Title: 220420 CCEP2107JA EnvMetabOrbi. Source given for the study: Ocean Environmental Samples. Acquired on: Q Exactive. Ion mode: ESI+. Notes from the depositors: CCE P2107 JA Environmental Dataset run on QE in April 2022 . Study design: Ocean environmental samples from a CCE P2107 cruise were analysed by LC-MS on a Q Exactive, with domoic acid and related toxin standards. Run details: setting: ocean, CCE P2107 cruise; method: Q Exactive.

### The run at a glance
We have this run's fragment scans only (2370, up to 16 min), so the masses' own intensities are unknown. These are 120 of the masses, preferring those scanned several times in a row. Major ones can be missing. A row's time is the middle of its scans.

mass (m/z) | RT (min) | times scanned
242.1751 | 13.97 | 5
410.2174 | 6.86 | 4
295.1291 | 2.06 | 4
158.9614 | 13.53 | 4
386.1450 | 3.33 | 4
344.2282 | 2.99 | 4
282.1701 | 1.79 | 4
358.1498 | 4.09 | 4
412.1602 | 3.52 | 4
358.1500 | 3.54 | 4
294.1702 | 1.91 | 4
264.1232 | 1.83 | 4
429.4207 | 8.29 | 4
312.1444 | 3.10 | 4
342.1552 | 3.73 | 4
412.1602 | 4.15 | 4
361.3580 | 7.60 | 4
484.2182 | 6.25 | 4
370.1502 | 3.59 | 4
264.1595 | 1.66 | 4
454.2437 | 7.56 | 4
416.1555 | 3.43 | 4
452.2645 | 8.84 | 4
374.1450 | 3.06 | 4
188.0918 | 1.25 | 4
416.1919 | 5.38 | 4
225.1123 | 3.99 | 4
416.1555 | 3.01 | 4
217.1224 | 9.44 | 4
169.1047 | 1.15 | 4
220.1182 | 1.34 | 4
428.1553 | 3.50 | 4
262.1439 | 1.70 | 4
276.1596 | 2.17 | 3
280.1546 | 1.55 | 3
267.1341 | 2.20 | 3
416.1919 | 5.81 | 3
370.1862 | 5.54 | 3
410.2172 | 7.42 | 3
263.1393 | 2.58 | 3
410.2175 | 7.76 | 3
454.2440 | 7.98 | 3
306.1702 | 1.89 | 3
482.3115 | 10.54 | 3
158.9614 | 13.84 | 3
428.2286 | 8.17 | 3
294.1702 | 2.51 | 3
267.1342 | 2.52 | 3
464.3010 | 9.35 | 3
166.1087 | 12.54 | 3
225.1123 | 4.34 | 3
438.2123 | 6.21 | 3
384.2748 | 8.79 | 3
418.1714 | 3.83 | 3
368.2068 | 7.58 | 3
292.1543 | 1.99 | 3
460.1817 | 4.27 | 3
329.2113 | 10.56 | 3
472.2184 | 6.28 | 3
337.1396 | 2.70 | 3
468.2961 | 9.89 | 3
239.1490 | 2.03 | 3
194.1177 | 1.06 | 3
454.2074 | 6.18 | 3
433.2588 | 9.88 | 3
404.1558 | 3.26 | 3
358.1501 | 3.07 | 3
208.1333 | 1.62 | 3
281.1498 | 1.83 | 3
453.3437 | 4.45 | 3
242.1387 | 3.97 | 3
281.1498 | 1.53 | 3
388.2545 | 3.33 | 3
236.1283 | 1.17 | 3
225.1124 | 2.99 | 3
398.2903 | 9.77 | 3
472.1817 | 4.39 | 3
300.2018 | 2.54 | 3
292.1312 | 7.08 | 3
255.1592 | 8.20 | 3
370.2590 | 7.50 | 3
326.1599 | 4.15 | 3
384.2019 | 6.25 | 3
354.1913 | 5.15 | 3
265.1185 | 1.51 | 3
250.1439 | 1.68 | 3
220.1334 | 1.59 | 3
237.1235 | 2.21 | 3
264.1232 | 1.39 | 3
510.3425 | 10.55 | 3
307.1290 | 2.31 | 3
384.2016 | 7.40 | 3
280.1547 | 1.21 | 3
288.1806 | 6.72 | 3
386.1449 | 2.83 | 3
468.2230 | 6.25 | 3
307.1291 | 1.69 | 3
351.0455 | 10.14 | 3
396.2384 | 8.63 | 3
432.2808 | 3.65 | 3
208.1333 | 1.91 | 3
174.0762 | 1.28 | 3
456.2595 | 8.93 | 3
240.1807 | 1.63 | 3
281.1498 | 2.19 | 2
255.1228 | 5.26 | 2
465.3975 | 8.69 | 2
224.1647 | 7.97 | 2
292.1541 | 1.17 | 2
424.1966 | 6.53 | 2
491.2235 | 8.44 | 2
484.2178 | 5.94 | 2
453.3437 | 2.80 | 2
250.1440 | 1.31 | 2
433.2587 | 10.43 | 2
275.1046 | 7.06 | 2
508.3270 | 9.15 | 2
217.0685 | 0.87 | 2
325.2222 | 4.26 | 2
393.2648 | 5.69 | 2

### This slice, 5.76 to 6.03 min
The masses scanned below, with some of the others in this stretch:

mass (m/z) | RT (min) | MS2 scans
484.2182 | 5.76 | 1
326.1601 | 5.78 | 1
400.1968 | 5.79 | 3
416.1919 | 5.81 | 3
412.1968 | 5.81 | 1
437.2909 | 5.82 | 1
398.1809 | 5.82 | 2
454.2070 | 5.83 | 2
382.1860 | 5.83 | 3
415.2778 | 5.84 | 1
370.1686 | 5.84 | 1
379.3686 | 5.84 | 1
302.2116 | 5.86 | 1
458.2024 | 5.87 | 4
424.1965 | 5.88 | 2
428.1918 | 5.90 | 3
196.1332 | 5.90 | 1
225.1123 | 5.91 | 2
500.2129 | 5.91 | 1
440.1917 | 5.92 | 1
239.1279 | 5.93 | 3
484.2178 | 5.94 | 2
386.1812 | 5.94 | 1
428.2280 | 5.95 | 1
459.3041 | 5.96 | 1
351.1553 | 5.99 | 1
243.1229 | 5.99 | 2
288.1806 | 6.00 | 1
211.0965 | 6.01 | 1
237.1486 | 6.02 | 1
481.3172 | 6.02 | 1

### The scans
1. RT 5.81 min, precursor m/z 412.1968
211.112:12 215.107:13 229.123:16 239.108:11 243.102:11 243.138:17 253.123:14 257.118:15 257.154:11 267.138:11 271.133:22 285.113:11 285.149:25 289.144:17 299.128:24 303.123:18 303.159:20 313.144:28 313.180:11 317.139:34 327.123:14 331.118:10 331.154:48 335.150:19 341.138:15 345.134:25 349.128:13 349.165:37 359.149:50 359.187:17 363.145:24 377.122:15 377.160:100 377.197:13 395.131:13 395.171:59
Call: C20H30NO8+; most likely C20H26O8 as [M+NH4]+. No structure assigned. Estimated probability 0.97.
Peak formulas, by exact mass:
  211.112: C15H15O+
  215.107: C14H15O2+
  229.123: C15H17O2+
  243.138: C16H19O2+
  253.123: C17H17O2+
  257.154: C17H21O2+
  267.138: C18H19O2+
  271.133: C17H19O3+
  285.113: C17H17O4+
  285.149: C18H21O3+
  289.144: C17H21O4+
  299.128: C18H19O4+
  303.123: C17H19O5+
  303.159: C18H23O4+
  313.144: C19H21O4+
  317.139: C18H21O5+
  327.123: C19H19O5+
  331.118: C18H19O6+
  331.154: C19H23O5+
  335.150: C18H23O6+
  341.138: C20H21O5+
  345.134: C19H21O6+
  349.128: C18H21O7+
  349.165: C19H25O6+
  359.149: C20H23O6+
  363.145: C19H23O7+
  377.160: C20H25O7+
  395.171: C20H27O8+

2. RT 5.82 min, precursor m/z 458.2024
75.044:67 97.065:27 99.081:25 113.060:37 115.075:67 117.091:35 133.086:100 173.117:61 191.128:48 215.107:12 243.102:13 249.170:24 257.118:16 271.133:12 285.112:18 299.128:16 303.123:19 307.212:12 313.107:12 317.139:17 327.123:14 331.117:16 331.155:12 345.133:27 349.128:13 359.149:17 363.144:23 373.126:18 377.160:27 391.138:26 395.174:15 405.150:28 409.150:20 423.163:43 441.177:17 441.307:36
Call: C21H32NO10+; most likely C21H28O10 as [M+NH4]+. No structure assigned. Estimated probability 0.99.
Peak formulas, by exact mass:
  75.044: C3H7O2+
  97.065: C6H9O+
  99.081: C6H11O+
  113.060: C6H9O2+
  115.075: C6H11O2+
  117.091: C6H13O2+
  133.086: C6H13O3+
  173.117: C9H17O3+
  191.128: C9H19O4+
  215.107: C14H15O2+
  243.102: C15H15O3+
  249.170: C12H25O5+
  299.128: C18H19O4+
  313.107: C18H17O5+
  317.139: C18H21O5+
  327.123: C19H19O5+
  331.117: C18H19O6+
  331.155: C19H23O5+
  345.133: C19H21O6+
  349.128: C18H21O7+
  359.149: C20H23O6+
  363.144: C19H23O7+
  377.160: C20H25O7+
  409.150: C20H25O9+

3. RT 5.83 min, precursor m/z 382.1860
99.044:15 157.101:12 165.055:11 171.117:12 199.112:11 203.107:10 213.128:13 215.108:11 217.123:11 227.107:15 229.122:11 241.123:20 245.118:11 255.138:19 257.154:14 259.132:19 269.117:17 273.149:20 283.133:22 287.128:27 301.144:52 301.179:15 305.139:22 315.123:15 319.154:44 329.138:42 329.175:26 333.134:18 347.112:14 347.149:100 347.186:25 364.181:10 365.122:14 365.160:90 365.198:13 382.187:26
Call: C19H28NO7+; most likely C19H24O7 as [M+NH4]+. No structure assigned. Estimated probability 0.97.
Peak formulas, by exact mass:
  99.044: C5H7O2+
  157.101: C12H13+
  165.055: C9H9O3+
  171.117: C13H15+
  199.112: C14H15O+
  203.107: C13H15O2+
  213.128: C15H17O+
  215.108: C14H15O2+
  217.123: C14H17O2+
  229.122: C15H17O2+
  241.123: C16H17O2+
  245.118: C15H17O3+
  255.138: C17H19O2+
  257.154: C17H21O2+
  259.132: C16H19O3+
  269.117: C17H17O3+
  273.149: C17H21O3+
  283.133: C18H19O3+
  287.128: C17H19O4+
  301.144: C18H21O4+
  305.139: C17H21O5+
  315.123: C18H19O5+
  319.154: C18H23O5+
  329.138: C19H21O5+
  333.134: C18H21O6+
  347.149: C19H23O6+
  365.160: C19H25O7+
  382.187: C19H28NO7+ (precursor)

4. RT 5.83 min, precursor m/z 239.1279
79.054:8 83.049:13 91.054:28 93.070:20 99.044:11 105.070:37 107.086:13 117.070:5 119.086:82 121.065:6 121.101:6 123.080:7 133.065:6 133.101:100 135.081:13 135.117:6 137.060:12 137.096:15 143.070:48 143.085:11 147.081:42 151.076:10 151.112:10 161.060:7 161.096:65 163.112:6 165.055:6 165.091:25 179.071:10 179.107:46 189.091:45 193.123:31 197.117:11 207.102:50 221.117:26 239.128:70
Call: Level 3: related to the [M+H]+ ion of Methyl jasmonate, CCC=CCC1C(=O)CCC1CC(=O)OC, with +O -H2 (+13.9793 Da). Ion C13H19O4+, neutral C13H18O4. The link is tentative.
Peak formulas, by exact mass:
  79.054: C6H7+
  83.049: C5H7O+
  91.054: C7H7+
  93.070: C7H9+
  99.044: C5H7O2+
  105.070: C8H9+
  107.086: C8H11+
  119.086: C9H11+
  121.065: C8H9O+
  121.101: C9H13+
  123.080: C8H11O+
  133.065: C9H9O+
  133.101: C10H13+
  135.081: C9H11O+
  137.060: C8H9O2+
  137.096: C9H13O+
  147.081: C10H11O+
  151.076: C9H11O2+
  151.112: C10H15O+
  161.096: C11H13O+
  163.112: C11H15O+
  165.055: C9H9O3+
  165.091: C10H13O2+
  179.071: C10H11O3+
  179.107: C11H15O2+
  189.091: C12H13O2+
  193.123: C12H17O2+
  207.102: C12H15O3+
  221.117: C13H17O3+
  239.128: C13H19O4+ (precursor)

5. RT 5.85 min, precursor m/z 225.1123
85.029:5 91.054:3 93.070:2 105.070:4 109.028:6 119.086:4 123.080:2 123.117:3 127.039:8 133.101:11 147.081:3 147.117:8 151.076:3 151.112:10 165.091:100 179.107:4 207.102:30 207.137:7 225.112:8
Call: The ion is C12H17O4+. Estimated probability 1.00.
Peak formulas, by exact mass:
  85.029: C4H5O2+
  109.028: C6H5O2+
  119.086: C9H11+
  127.039: C6H7O3+
  133.101: C10H13+
  147.117: C11H15+
  151.112: C10H15O+
  165.091: C10H13O2+
  207.102: C12H15O3+
  225.112: C12H17O4+ (precursor)

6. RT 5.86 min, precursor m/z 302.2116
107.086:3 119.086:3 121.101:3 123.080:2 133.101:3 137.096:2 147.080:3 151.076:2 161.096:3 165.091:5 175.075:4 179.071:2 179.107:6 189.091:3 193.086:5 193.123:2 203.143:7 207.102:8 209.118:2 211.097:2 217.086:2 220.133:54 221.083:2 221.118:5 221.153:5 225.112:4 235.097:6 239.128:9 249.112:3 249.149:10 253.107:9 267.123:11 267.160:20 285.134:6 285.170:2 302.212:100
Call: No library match. Formula: undetermined. Small ions: 165.091 C10H13O2+, 133.101 C10H13+, 121.101 C9H13+, 119.086 C9H11+, 107.086 C8H11+.

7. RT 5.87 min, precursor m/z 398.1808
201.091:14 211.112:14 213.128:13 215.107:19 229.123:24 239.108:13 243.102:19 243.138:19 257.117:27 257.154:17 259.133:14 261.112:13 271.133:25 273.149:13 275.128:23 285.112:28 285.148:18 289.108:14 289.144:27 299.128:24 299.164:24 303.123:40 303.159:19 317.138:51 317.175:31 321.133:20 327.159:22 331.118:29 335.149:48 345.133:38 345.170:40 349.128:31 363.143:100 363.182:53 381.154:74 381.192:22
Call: C19H28NO8+; most likely C19H24O8 as [M+NH4]+. No structure assigned. Estimated probability 1.00.
Peak formulas, by exact mass:
  201.091: C13H13O2+
  211.112: C15H15O+
  213.128: C15H17O+
  215.107: C14H15O2+
  229.123: C15H17O2+
  239.108: C16H15O2+
  243.138: C16H19O2+
  257.117: C16H17O3+
  257.154: C17H21O2+
  259.133: C16H19O3+
  261.112: C15H17O4+
  271.133: C17H19O3+
  273.149: C17H21O3+
  275.128: C16H19O4+
  285.112: C17H17O4+
  285.148: C18H21O3+
  289.108: C16H17O5+
  289.144: C17H21O4+
  299.128: C18H19O4+
  303.123: C17H19O5+
  303.159: C18H23O4+
  317.138: C18H21O5+
  321.133: C17H21O6+
  331.118: C18H19O6+
  335.149: C18H23O6+
  345.133: C19H21O6+
  349.128: C18H21O7+
  363.143: C19H23O7+
  381.154: C19H25O8+

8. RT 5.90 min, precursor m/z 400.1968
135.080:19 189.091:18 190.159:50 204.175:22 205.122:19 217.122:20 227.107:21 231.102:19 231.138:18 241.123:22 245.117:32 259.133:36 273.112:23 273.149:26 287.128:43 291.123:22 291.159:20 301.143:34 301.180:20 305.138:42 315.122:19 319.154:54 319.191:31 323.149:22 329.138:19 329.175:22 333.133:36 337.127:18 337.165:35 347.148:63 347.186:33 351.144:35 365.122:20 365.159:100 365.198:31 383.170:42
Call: The ion is C19H30NO8+. Estimated probability 1.00.
Peak formulas, by exact mass:
  135.080: C9H11O+
  189.091: C12H13O2+
  190.159: C13H20N+
  204.175: C14H22N+
  205.122: C13H17O2+
  217.122: C14H17O2+
  231.138: C15H19O2+
  241.123: C16H17O2+
  259.133: C16H19O3+
  273.112: C16H17O4+
  273.149: C17H21O3+
  287.128: C17H19O4+
  291.123: C16H19O5+
  291.159: C17H23O4+
  301.143: C18H21O4+
  305.138: C17H21O5+
  315.122: C18H19O5+
  319.154: C18H23O5+
  323.149: C17H23O6+
  329.138: C19H21O5+
  333.133: C18H21O6+
  337.127: C17H21O7+
  337.165: C18H25O6+
  347.148: C19H23O6+
  351.144: C18H23O7+
  365.159: C19H25O7+
  383.170: C19H27O8+

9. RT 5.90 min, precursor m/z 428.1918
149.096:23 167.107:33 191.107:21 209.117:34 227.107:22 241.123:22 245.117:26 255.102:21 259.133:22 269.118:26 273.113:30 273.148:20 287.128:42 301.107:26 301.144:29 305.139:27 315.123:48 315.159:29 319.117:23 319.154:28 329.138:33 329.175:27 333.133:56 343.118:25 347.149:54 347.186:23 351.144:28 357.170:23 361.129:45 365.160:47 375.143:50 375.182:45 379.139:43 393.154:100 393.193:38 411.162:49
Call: C20H30NO9+; most likely C20H26O9 as [M+NH4]+. No structure assigned. Estimated probability 0.96.
Peak formulas, by exact mass:
  149.096: C10H13O+
  167.107: C10H15O2+
  191.107: C12H15O2+
  209.117: C12H17O3+
  227.107: C15H15O2+
  245.117: C15H17O3+
  259.133: C16H19O3+
  269.118: C17H17O3+
  273.148: C17H21O3+
  287.128: C17H19O4+
  301.107: C17H17O5+
  301.144: C18H21O4+
  305.139: C17H21O5+
  315.123: C18H19O5+
  315.159: C19H23O4+
  319.117: C17H19O6+
  319.154: C18H23O5+
  329.138: C19H21O5+
  333.133: C18H21O6+
  343.118: C19H19O6+
  347.149: C19H23O6+
  351.144: C18H23O7+
  361.129: C19H21O7+
  365.160: C19H25O7+
  375.143: C20H23O7+
  379.139: C19H23O8+
  393.154: C20H25O8+

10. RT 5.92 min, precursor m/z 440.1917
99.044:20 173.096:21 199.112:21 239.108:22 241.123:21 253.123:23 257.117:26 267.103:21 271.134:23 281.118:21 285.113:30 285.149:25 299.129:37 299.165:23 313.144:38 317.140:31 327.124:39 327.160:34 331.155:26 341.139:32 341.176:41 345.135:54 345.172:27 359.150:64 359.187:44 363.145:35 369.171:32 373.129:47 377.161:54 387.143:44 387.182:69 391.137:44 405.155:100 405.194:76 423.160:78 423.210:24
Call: C21H30NO9+; most likely C21H26O9 as [M+NH4]+. No structure assigned. Estimated probability 0.97.
Peak formulas, by exact mass:
  99.044: C5H7O2+
  173.096: C12H13O+
  199.112: C14H15O+
  239.108: C16H15O2+
  241.123: C16H17O2+
  257.117: C16H17O3+
  271.134: C17H19O3+
  281.118: C18H17O3+
  285.149: C18H21O3+
  299.129: C18H19O4+
  299.165: C19H23O3+
  313.144: C19H21O4+
  327.124: C19H19O5+
  331.155: C19H23O5+
  341.139: C20H21O5+
  359.150: C20H23O6+
  373.129: C20H21O7+
  387.143: C21H23O7+
  405.155: C21H25O8+

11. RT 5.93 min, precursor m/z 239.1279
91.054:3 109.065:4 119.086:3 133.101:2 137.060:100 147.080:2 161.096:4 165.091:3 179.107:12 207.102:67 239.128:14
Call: C13H19O4+; most likely C13H18O4 as [M+H]+. No structure assigned. Estimated probability 0.77.
Peak formulas, by exact mass:
  137.060: C8H9O2+
  179.107: C11H15O2+
  207.102: C12H15O3+
  239.128: C13H19O4+ (precursor)

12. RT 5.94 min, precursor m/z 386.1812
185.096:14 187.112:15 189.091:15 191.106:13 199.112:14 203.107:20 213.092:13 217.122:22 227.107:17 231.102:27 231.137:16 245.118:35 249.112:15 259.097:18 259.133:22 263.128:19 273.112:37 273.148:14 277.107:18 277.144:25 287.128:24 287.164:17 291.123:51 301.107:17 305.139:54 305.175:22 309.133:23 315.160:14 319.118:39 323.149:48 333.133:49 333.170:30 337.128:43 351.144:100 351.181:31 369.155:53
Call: C18H28NO8+; most likely C18H24O8 as [M+NH4]+. No structure assigned. Estimated probability 0.99.
Peak formulas, by exact mass:
  185.096: C13H13O+
  187.112: C13H15O+
  189.091: C12H13O2+
  191.106: C12H15O2+
  199.112: C14H15O+
  203.107: C13H15O2+
  217.122: C14H17O2+
  227.107: C15H15O2+
  231.137: C15H19O2+
  245.118: C15H17O3+
  249.112: C14H17O4+
  259.097: C15H15O4+
  259.133: C16H19O3+
  263.128: C15H19O4+
  273.112: C16H17O4+
  273.148: C17H21O3+
  277.107: C15H17O5+
  277.144: C16H21O4+
  287.128: C17H19O4+
  291.123: C16H19O5+
  301.107: C17H17O5+
  305.139: C17H21O5+
  309.133: C16H21O6+
  319.118: C17H19O6+
  323.149: C17H23O6+
  333.133: C18H21O6+
  337.128: C17H21O7+
  351.144: C18H23O7+
  369.155: C18H25O8+

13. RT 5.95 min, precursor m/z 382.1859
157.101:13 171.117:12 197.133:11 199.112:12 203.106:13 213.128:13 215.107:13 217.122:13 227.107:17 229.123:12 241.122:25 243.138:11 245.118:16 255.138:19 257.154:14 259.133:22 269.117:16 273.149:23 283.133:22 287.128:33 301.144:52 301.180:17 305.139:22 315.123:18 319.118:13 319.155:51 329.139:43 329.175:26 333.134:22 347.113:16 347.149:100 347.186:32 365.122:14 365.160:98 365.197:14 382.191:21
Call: C19H28NO7+; most likely C19H24O7 as [M+NH4]+. No structure assigned. Estimated probability 0.97.
Peak formulas, by exact mass:
  157.101: C12H13+
  171.117: C13H15+
  197.133: C15H17+
  199.112: C14H15O+
  203.106: C13H15O2+
  213.128: C15H17O+
  215.107: C14H15O2+
  217.122: C14H17O2+
  229.123: C15H17O2+
  241.122: C16H17O2+
  243.138: C16H19O2+
  245.118: C15H17O3+
  255.138: C17H19O2+
  257.154: C17H21O2+
  259.133: C16H19O3+
  269.117: C17H17O3+
  273.149: C17H21O3+
  283.133: C18H19O3+
  287.128: C17H19O4+
  301.144: C18H21O4+
  305.139: C17H21O5+
  315.123: C18H19O5+
  319.118: C17H19O6+
  319.155: C18H23O5+
  329.139: C19H21O5+
  333.134: C18H21O6+
  347.149: C19H23O6+
  365.160: C19H25O7+

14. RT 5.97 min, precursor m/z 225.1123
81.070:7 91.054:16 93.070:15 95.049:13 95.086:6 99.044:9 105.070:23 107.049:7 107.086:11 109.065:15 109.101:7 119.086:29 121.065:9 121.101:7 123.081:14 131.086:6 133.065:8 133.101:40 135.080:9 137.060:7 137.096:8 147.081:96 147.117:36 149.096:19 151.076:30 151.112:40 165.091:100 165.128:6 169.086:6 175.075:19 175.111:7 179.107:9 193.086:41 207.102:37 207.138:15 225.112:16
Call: C12H17O4+; most likely C12H16O4 as [M+H]+. No structure assigned. Estimated probability 0.89.
Peak formulas, by exact mass:
  81.070: C6H9+
  91.054: C7H7+
  93.070: C7H9+
  95.049: C6H7O+
  95.086: C7H11+
  99.044: C5H7O2+
  105.070: C8H9+
  107.049: C7H7O+
  107.086: C8H11+
  109.065: C7H9O+
  109.101: C8H13+
  119.086: C9H11+
  121.065: C8H9O+
  121.101: C9H13+
  123.081: C8H11O+
  131.086: C10H11+
  133.065: C9H9O+
  133.101: C10H13+
  135.080: C9H11O+
  137.060: C8H9O2+
  137.096: C9H13O+
  147.081: C10H11O+
  147.117: C11H15+
  149.096: C10H13O+
  151.076: C9H11O2+
  151.112: C10H15O+
  165.091: C10H13O2+
  169.086: C9H13O3+
  175.075: C11H11O2+
  179.107: C11H15O2+
  193.086: C11H13O3+
  207.102: C12H15O3+
  225.112: C12H17O4+ (precursor)

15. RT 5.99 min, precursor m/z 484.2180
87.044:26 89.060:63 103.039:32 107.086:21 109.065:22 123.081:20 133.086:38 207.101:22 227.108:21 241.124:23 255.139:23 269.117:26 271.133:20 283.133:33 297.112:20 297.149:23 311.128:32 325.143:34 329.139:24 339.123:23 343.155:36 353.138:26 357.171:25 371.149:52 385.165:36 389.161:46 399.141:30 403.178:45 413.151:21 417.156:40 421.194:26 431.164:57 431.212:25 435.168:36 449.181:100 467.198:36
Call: The ion is C23H34NO10+. Estimated probability 0.95.
Peak formulas, by exact mass:
  87.044: C4H7O2+
  89.060: C4H9O2+
  103.039: C4H7O3+
  107.086: C8H11+
  109.065: C7H9O+
  123.081: C8H11O+
  133.086: C6H13O3+
  207.101: C12H15O3+
  255.139: C17H19O2+
  271.133: C17H19O3+
  325.143: C20H21O4+
  339.123: C20H19O5+
  343.155: C20H23O5+
  353.138: C21H21O5+
  357.171: C21H25O5+
  371.149: C21H23O6+
  385.165: C22H25O6+
  421.194: C18H31NO10+•
  449.181: C23H29O9+

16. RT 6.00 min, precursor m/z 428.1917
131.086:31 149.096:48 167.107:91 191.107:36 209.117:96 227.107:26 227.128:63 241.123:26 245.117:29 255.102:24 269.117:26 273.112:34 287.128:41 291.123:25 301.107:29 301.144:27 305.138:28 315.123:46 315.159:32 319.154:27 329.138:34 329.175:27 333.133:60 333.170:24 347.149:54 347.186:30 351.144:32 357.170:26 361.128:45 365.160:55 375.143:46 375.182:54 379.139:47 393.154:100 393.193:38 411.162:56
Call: C20H30NO9+; most likely C20H26O9 as [M+NH4]+. No structure assigned. Estimated probability 0.98.
Peak formulas, by exact mass:
  131.086: C10H11+
  149.096: C10H13O+
  167.107: C10H15O2+
  191.107: C12H15O2+
  209.117: C12H17O3+
  227.107: C15H15O2+
  227.128: C12H19O4+
  245.117: C15H17O3+
  269.117: C17H17O3+
  287.128: C17H19O4+
  291.123: C16H19O5+
  301.107: C17H17O5+
  301.144: C18H21O4+
  305.138: C17H21O5+
  315.123: C18H19O5+
  315.159: C19H23O4+
  319.154: C18H23O5+
  329.138: C19H21O5+
  333.133: C18H21O6+
  333.170: C19H25O5+
  347.149: C19H23O6+
  351.144: C18H23O7+
  361.128: C19H21O7+
  365.160: C19H25O7+
  375.143: C20H23O7+
  379.139: C19H23O8+
  393.154: C20H25O8+

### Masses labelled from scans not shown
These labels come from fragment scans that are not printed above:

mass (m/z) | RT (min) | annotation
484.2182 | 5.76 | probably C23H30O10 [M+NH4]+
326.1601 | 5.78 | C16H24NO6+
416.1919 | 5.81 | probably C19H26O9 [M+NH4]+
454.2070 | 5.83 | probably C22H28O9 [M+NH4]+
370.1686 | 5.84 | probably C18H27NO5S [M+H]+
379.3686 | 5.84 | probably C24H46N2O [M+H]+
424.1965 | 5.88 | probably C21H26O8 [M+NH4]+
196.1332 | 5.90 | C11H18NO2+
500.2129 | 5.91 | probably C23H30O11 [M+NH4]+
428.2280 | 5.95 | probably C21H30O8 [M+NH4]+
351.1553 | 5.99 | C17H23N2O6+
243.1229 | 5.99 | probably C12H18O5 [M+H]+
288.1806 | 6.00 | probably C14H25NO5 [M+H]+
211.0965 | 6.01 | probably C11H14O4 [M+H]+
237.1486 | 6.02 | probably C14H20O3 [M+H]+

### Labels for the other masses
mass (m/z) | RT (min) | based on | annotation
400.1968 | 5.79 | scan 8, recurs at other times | C19H30NO8+ (perhaps background, or a peak's tail)
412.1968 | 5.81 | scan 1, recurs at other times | probably C20H26O8 [M+NH4]+ (perhaps background, or a peak's tail)
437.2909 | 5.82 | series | probably an ethoxylated polymer, in a series with steps of C2H4O
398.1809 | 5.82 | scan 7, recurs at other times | probably C19H24O8 [M+NH4]+ (perhaps background, or a peak's tail)
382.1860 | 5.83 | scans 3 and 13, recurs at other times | probably C19H24O7 [M+NH4]+ (perhaps background, or a peak's tail)
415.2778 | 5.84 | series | probably an ethoxylated polymer, in a series with steps of C2H4O
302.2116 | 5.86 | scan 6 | unassigned
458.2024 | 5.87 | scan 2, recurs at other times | probably C21H28O10 [M+NH4]+ (perhaps background, or a peak's tail)
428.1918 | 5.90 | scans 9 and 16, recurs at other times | probably C20H26O9 [M+NH4]+ (perhaps background, or a peak's tail)
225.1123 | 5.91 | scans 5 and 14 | probably C12H16O4 [M+H]+
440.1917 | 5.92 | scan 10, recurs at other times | probably C21H26O9 [M+NH4]+ (perhaps background, or a peak's tail)
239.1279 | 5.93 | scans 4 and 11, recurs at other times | probably C13H18O4 [M+H]+ (perhaps background, or a peak's tail)
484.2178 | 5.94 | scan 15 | C23H34NO10+
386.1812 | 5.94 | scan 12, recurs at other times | probably C18H24O8 [M+NH4]+ (perhaps background, or a peak's tail)
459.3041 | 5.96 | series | probably an ethoxylated polymer, in a series with steps of C2H4O
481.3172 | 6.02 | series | probably an ethoxylated polymer, in a series with steps of C2H4O